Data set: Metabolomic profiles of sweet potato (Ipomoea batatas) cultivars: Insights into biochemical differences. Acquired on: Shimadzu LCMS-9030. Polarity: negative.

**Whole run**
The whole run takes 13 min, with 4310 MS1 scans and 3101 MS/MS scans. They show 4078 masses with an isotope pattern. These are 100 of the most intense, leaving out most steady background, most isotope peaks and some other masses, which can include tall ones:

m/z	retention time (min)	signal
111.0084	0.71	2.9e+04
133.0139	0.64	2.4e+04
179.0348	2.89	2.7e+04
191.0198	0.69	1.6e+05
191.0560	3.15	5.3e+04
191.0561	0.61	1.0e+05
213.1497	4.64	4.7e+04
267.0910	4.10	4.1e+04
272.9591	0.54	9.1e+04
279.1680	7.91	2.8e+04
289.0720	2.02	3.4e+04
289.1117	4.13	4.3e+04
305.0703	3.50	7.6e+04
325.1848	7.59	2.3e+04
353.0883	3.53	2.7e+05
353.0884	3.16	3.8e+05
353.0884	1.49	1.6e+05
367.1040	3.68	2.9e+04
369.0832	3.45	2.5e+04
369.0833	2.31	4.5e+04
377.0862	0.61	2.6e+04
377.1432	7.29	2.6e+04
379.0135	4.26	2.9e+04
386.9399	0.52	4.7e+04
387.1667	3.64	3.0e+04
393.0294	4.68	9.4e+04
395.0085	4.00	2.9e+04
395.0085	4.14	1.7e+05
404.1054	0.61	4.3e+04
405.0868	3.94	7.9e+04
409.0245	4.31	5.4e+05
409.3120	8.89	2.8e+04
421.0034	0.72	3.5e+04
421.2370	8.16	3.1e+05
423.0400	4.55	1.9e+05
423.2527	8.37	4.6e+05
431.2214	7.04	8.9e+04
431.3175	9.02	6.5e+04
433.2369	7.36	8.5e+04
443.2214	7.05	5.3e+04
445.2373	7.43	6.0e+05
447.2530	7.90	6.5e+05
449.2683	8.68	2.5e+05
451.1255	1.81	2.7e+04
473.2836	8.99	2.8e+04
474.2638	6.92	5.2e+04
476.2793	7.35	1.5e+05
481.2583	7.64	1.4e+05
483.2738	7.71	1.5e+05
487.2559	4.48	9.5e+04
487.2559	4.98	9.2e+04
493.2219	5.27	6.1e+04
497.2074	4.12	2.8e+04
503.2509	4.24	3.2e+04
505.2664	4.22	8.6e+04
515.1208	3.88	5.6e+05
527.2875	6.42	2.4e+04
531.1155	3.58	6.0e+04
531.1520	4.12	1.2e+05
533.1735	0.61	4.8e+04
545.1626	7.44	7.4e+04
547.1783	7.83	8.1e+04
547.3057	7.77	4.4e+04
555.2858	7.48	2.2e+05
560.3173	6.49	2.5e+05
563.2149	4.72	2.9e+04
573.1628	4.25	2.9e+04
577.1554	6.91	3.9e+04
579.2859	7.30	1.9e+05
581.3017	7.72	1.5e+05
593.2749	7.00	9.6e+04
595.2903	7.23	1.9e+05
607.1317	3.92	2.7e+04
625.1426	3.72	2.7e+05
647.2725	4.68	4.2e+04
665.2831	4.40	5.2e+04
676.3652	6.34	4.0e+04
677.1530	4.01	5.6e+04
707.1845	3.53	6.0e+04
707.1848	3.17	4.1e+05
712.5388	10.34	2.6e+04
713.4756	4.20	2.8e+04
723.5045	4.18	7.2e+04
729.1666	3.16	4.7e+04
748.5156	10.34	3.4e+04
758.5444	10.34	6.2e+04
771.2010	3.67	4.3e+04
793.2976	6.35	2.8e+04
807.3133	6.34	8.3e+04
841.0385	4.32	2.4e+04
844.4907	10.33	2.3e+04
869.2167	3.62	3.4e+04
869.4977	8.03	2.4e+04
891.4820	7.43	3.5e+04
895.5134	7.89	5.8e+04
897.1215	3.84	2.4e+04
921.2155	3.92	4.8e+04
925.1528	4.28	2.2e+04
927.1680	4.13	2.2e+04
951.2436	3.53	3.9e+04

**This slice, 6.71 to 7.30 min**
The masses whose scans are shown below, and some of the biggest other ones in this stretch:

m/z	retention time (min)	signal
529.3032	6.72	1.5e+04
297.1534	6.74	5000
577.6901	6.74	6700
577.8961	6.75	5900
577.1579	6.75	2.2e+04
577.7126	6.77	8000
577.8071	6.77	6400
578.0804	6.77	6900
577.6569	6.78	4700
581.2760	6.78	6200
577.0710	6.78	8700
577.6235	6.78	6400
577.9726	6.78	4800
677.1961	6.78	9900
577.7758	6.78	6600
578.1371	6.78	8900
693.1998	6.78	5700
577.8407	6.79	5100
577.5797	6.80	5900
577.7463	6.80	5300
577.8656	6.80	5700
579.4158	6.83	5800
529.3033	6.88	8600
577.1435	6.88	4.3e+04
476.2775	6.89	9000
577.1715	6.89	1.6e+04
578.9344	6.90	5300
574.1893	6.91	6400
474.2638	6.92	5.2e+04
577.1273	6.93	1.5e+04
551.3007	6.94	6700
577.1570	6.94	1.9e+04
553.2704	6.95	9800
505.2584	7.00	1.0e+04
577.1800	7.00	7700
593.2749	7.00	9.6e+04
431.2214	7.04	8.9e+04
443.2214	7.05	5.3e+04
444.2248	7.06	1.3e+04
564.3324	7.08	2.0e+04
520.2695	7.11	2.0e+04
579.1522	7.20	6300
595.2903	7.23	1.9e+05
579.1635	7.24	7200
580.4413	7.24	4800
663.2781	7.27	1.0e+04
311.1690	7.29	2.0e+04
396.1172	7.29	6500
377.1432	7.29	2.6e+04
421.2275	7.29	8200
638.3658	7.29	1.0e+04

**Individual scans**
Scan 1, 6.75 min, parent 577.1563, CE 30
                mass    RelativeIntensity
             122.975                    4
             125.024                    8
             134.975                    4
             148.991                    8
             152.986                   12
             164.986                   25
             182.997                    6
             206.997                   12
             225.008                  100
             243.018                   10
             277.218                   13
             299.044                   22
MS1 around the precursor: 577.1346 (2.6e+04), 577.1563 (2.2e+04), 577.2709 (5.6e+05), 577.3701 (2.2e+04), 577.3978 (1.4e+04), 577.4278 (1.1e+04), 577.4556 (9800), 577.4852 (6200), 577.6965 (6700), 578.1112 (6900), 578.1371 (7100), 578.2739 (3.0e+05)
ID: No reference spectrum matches. Formula candidates: C31H29O9S- 0.14. Low-mass fragments fit 125.024 C6H5O3-. The spectrum may be mixed.

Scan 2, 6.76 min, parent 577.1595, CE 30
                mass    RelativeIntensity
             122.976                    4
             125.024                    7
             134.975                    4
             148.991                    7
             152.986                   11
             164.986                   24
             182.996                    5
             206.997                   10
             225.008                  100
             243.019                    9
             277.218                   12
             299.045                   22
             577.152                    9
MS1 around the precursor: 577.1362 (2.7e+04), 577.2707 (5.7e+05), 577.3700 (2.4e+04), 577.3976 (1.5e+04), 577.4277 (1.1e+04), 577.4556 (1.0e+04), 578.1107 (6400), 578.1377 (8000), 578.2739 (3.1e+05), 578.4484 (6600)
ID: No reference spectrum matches. Formula candidates: C24H33O14S- 0.53. If right, neutral C24H34O14S, [M-H]-. Under C24H33O14S-: fragment formulas: 299.045 C9H15O9S-, 277.218 C18H29O2-, 243.019 C6H11O8S-, 225.008 C6H9O7S-, 206.997 C6H7O6S-, 182.996 C4H7O6S-, 164.986 C4H5O5S-, 152.986 C3H5O5S-, 148.991 C4H5O4S-, 125.024 C6H5O3-. The spectrum may be mixed.

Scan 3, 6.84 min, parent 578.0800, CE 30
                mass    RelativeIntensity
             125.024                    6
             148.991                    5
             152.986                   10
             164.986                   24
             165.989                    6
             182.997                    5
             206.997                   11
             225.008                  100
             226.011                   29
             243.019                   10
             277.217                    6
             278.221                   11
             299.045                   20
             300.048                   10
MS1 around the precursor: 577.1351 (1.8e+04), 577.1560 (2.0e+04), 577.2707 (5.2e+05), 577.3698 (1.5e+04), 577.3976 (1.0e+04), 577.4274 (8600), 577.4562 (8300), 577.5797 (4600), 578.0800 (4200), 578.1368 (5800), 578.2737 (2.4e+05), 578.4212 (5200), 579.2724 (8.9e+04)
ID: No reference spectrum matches. Formula candidates: C16H26N3O16P2- 0.47. The spectrum may be mixed.

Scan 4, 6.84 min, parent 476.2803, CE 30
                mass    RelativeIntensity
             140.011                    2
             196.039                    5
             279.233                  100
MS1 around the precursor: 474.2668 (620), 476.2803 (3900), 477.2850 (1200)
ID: Likely formula C23H44NO7P ([M-H]-, ion C23H43NO7P-). Class: Glycerophospholipids.
Peaks:
  279.233 C18H31O2-
  196.039 C5H11NO5P-

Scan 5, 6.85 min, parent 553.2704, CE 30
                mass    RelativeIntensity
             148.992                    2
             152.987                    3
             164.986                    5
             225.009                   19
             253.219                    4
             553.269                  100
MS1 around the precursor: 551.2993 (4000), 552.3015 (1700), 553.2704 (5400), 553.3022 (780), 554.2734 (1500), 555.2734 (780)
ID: The ion is C25H45O11S-. This scan alone may not settle the call.

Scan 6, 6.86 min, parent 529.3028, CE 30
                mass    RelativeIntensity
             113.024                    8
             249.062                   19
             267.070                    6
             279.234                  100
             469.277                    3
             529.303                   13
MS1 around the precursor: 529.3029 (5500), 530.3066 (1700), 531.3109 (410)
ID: The ion is C27H45O10-. This scan alone may not settle the call.

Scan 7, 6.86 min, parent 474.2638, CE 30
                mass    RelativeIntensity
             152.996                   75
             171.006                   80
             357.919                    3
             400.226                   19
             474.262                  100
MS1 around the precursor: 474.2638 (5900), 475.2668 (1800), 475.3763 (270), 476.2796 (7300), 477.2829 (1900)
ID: Tentative composition C23H41NO7P-. Class: Glycerophospholipids.
Peaks:
  474.262 C23H41NO7P- (precursor)
  400.226 C20H35NO5P- (C3H6O2 lost)
  171.006 C3H8O6P-
  152.996 C3H6O5P-

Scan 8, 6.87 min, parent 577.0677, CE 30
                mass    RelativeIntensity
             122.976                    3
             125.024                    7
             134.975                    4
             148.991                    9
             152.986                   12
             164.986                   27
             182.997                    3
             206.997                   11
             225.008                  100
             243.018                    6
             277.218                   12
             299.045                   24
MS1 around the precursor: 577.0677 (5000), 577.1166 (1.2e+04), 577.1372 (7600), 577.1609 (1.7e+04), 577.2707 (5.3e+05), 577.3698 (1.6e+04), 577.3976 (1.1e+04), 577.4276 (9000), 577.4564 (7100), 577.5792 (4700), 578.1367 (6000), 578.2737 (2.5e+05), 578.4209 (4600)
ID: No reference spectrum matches. Formula candidates: C25H21O14S- 0.12. Low-mass fragments fit 125.024 C6H5O3-. The spectrum may be mixed.

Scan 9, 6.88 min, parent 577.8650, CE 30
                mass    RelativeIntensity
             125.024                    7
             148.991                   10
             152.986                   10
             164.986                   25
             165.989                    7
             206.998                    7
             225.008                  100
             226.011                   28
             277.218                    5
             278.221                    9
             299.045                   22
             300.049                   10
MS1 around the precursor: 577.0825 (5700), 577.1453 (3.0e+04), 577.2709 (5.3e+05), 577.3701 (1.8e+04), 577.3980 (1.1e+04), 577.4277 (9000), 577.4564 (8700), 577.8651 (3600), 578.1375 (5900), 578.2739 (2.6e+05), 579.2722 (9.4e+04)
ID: Reads as multiply charged ion. Another ion of the same compound would help confirm this. The spectrum may be mixed.

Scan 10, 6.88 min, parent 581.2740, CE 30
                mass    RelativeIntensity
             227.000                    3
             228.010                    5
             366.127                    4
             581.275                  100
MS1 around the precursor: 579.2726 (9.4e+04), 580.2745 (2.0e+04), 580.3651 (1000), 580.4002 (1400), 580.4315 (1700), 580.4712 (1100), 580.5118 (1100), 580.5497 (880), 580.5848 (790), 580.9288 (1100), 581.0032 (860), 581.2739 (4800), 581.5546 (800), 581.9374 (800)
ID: Tentative composition C26H46O12P-. This scan alone may not settle the call. The spectrum may be mixed.

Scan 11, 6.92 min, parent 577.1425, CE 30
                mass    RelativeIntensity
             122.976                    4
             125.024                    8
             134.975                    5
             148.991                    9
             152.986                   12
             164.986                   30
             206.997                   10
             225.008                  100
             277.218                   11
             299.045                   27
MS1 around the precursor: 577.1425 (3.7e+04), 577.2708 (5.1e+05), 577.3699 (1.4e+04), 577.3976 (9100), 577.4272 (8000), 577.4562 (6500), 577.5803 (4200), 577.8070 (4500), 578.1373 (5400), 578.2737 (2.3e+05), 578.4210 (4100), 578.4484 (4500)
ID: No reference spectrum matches. Formula candidates: C24H33O12S2- 0.80. If right, neutral C24H34O12S2, [M-H]-. Under C24H33O12S2-: assigned ions: 299.045 C9H15O9S-, 277.218 C18H29O2-, 225.008 C6H9O7S-, 206.997 C6H7O6S-, 164.986 C4H5O5S-, 152.986 C3H5O5S-, 148.991 C4H5O4S-, 134.975 C3H3O4S-, 125.024 C6H5O3-. The spectrum may be mixed.

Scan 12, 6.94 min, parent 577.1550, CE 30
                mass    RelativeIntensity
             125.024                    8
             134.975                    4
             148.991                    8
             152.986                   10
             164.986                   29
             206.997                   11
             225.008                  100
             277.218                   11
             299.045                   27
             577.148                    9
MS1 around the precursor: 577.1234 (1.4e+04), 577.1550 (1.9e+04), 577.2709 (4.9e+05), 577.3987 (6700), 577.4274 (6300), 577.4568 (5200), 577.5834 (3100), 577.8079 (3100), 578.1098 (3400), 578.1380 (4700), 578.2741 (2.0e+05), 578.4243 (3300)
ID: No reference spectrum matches. Formula candidates: C31H29O9S- 0.76. If right, neutral C31H30O9S, [M-H]-. Under C31H29O9S-: fragment formulas: 299.045 C9H15O9S-, 225.008 C6H9O7S-, 206.997 C6H7O6S-, 164.986 C4H5O5S-, 152.986 C3H5O5S-, 148.991 C4H5O4S-, 134.975 C3H3O4S-, 125.024 C6H5O3-. The spectrum may be mixed.

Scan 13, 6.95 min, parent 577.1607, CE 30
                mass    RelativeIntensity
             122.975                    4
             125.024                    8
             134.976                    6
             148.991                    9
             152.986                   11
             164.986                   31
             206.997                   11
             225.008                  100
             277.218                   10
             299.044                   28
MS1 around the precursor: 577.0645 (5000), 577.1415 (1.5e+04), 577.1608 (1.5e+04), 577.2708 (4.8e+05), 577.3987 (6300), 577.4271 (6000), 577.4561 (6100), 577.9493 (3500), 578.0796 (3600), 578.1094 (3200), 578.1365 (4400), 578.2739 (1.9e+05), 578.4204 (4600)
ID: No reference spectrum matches. Formula candidates: C24H33O14S- 0.96. If right, neutral C24H34O14S, [M-H]-. Under C24H33O14S-: assigned ions: 299.044 C9H15O9S-, 277.218 C18H29O2-, 225.008 C6H9O7S-, 206.997 C6H7O6S-, 164.986 C4H5O5S-, 152.986 C3H5O5S-, 148.991 C4H5O4S-, 134.976 C3H3O4S-, 125.024 C6H5O3-. The spectrum may be mixed.

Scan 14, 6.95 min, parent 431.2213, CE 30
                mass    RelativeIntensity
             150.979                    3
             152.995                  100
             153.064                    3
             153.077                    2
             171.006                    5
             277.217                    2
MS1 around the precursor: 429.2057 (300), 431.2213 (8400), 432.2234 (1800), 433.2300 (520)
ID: Likely formula C21H37O7P ([M-H]-, ion C21H36O7P-). Class: Glycerophospholipids.
Peaks:
  171.006 C3H8O6P-
  152.995 C3H6O5P-

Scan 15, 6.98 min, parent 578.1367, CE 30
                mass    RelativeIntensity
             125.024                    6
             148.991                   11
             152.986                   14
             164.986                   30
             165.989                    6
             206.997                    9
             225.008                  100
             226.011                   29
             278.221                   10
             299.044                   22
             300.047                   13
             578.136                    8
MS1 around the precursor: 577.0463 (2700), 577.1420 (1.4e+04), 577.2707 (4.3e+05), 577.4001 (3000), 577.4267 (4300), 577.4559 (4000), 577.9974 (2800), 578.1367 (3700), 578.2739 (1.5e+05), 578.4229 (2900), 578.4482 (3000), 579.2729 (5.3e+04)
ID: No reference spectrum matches. No formula scored well. Low-mass fragments fit 125.024 C6H5O3-. The spectrum may be mixed.

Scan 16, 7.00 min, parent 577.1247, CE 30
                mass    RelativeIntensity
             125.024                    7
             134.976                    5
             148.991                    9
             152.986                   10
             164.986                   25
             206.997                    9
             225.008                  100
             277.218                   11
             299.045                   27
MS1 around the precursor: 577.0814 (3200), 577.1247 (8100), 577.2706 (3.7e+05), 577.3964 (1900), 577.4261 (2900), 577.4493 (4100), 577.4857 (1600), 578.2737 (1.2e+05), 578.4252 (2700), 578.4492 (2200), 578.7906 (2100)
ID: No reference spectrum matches. Formula candidates: C23H29O15S- 0.94. If right, neutral C23H30O15S, [M-H]-. Under C23H29O15S-: fragments: 299.045 C9H15O9S-, 225.008 C6H9O7S-, 206.997 C6H7O6S-, 164.986 C4H5O5S-, 152.986 C3H5O5S-, 148.991 C4H5O4S-, 134.976 C3H3O4S-, 125.024 C6H5O3-. The spectrum may be mixed.

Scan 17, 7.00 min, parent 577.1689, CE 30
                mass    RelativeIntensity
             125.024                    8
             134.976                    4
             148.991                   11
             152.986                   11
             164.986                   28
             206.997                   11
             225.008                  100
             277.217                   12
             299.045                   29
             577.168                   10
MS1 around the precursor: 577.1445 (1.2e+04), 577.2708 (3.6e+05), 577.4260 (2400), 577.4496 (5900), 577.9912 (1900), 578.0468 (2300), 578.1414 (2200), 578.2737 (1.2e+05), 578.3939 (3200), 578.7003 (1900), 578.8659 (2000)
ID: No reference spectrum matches. Formula candidates: C18H35N4O13P2- 0.42. Low-mass fragments fit 125.024 C6H5O3-. The spectrum may be mixed.

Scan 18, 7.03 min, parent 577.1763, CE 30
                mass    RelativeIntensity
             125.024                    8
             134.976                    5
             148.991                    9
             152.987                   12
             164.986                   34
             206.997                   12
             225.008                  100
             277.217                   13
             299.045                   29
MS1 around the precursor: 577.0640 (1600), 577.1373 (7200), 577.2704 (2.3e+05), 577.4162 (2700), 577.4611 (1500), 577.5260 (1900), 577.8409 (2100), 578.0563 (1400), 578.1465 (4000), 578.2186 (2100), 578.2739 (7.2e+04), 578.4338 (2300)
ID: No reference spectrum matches. Formula candidates: C28H33O11S- 0.79. If right, neutral C28H34O11S, [M-H]-. Under C28H33O11S-: assigned product ions: 299.045 C9H15O9S-, 225.008 C6H9O7S-, 206.997 C6H7O6S-, 164.986 C4H5O5S-, 152.987 C3H5O5S-, 148.991 C4H5O4S-, 134.976 C3H3O4S-, 125.024 C6H5O3-. The spectrum may be mixed.

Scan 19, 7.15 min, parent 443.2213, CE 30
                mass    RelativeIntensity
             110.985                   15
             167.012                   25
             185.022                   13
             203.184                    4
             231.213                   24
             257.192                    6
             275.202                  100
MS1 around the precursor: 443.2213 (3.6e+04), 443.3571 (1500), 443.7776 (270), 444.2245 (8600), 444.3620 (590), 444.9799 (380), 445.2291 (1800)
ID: The ion is C22H36O7P-. Class: Glycerophospholipids.
Peaks:
  275.202 C18H27O2-
  185.022 C4H10O6P-
  167.012 C4H8O5P-
  110.985 CH4O4P-

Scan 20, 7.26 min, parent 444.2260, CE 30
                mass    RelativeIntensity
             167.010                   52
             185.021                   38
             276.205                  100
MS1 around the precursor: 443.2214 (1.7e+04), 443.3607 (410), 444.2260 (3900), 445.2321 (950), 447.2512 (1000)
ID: Tentative composition C22H36O7P-. The selected precursor is its M+1 isotope peak.

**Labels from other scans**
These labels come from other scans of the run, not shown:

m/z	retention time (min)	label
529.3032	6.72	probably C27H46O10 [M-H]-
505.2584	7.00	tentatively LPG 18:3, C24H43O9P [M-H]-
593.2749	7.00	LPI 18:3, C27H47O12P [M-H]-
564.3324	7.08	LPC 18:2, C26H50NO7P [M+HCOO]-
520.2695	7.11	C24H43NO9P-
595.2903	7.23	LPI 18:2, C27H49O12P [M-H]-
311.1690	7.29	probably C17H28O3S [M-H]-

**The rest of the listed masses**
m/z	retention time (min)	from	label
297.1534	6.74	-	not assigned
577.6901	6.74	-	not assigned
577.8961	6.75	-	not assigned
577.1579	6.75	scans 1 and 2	not assigned
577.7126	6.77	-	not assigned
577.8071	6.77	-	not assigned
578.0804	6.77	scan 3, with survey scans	probably an isotope peak of 577.5797
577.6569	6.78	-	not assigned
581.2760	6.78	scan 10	tentatively C26H46O12P- (the spectrum may be mixed)
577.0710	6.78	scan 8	not assigned
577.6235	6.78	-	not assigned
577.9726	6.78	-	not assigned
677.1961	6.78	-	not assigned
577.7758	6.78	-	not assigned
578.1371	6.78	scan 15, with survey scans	probably an isotope peak of 577.1385
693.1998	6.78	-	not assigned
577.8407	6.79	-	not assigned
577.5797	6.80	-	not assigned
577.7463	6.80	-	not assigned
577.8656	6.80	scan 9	probably a multiply charged ion
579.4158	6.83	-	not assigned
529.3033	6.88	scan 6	probably C27H45O10-
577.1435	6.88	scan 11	not assigned
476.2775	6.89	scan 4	probably C23H44NO7P [M-H]-
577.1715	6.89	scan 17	not assigned
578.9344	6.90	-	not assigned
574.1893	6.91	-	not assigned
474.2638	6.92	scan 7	tentatively C23H41NO7P-
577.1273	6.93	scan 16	not assigned
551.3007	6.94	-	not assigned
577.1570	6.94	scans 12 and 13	not assigned
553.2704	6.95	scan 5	probably C25H45O11S-
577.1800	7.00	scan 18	not assigned
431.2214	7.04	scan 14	probably C21H37O7P [M-H]-
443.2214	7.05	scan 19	C22H36O7P-
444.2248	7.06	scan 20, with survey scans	probably an isotope peak of 443.2214
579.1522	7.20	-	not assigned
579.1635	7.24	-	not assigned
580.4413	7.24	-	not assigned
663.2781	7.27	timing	probably [M-H+HCOONa]- of the molecule that gives 595.2903 (LPI 18:2)
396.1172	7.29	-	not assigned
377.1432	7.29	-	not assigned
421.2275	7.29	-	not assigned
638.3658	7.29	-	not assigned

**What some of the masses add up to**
- At 7.23 min, 2 masses probably come from one molecule, LPI 18:2 (C27H49O12P): 595.2903 [M-H]- and 663.2781 [M-H+HCOONa]-.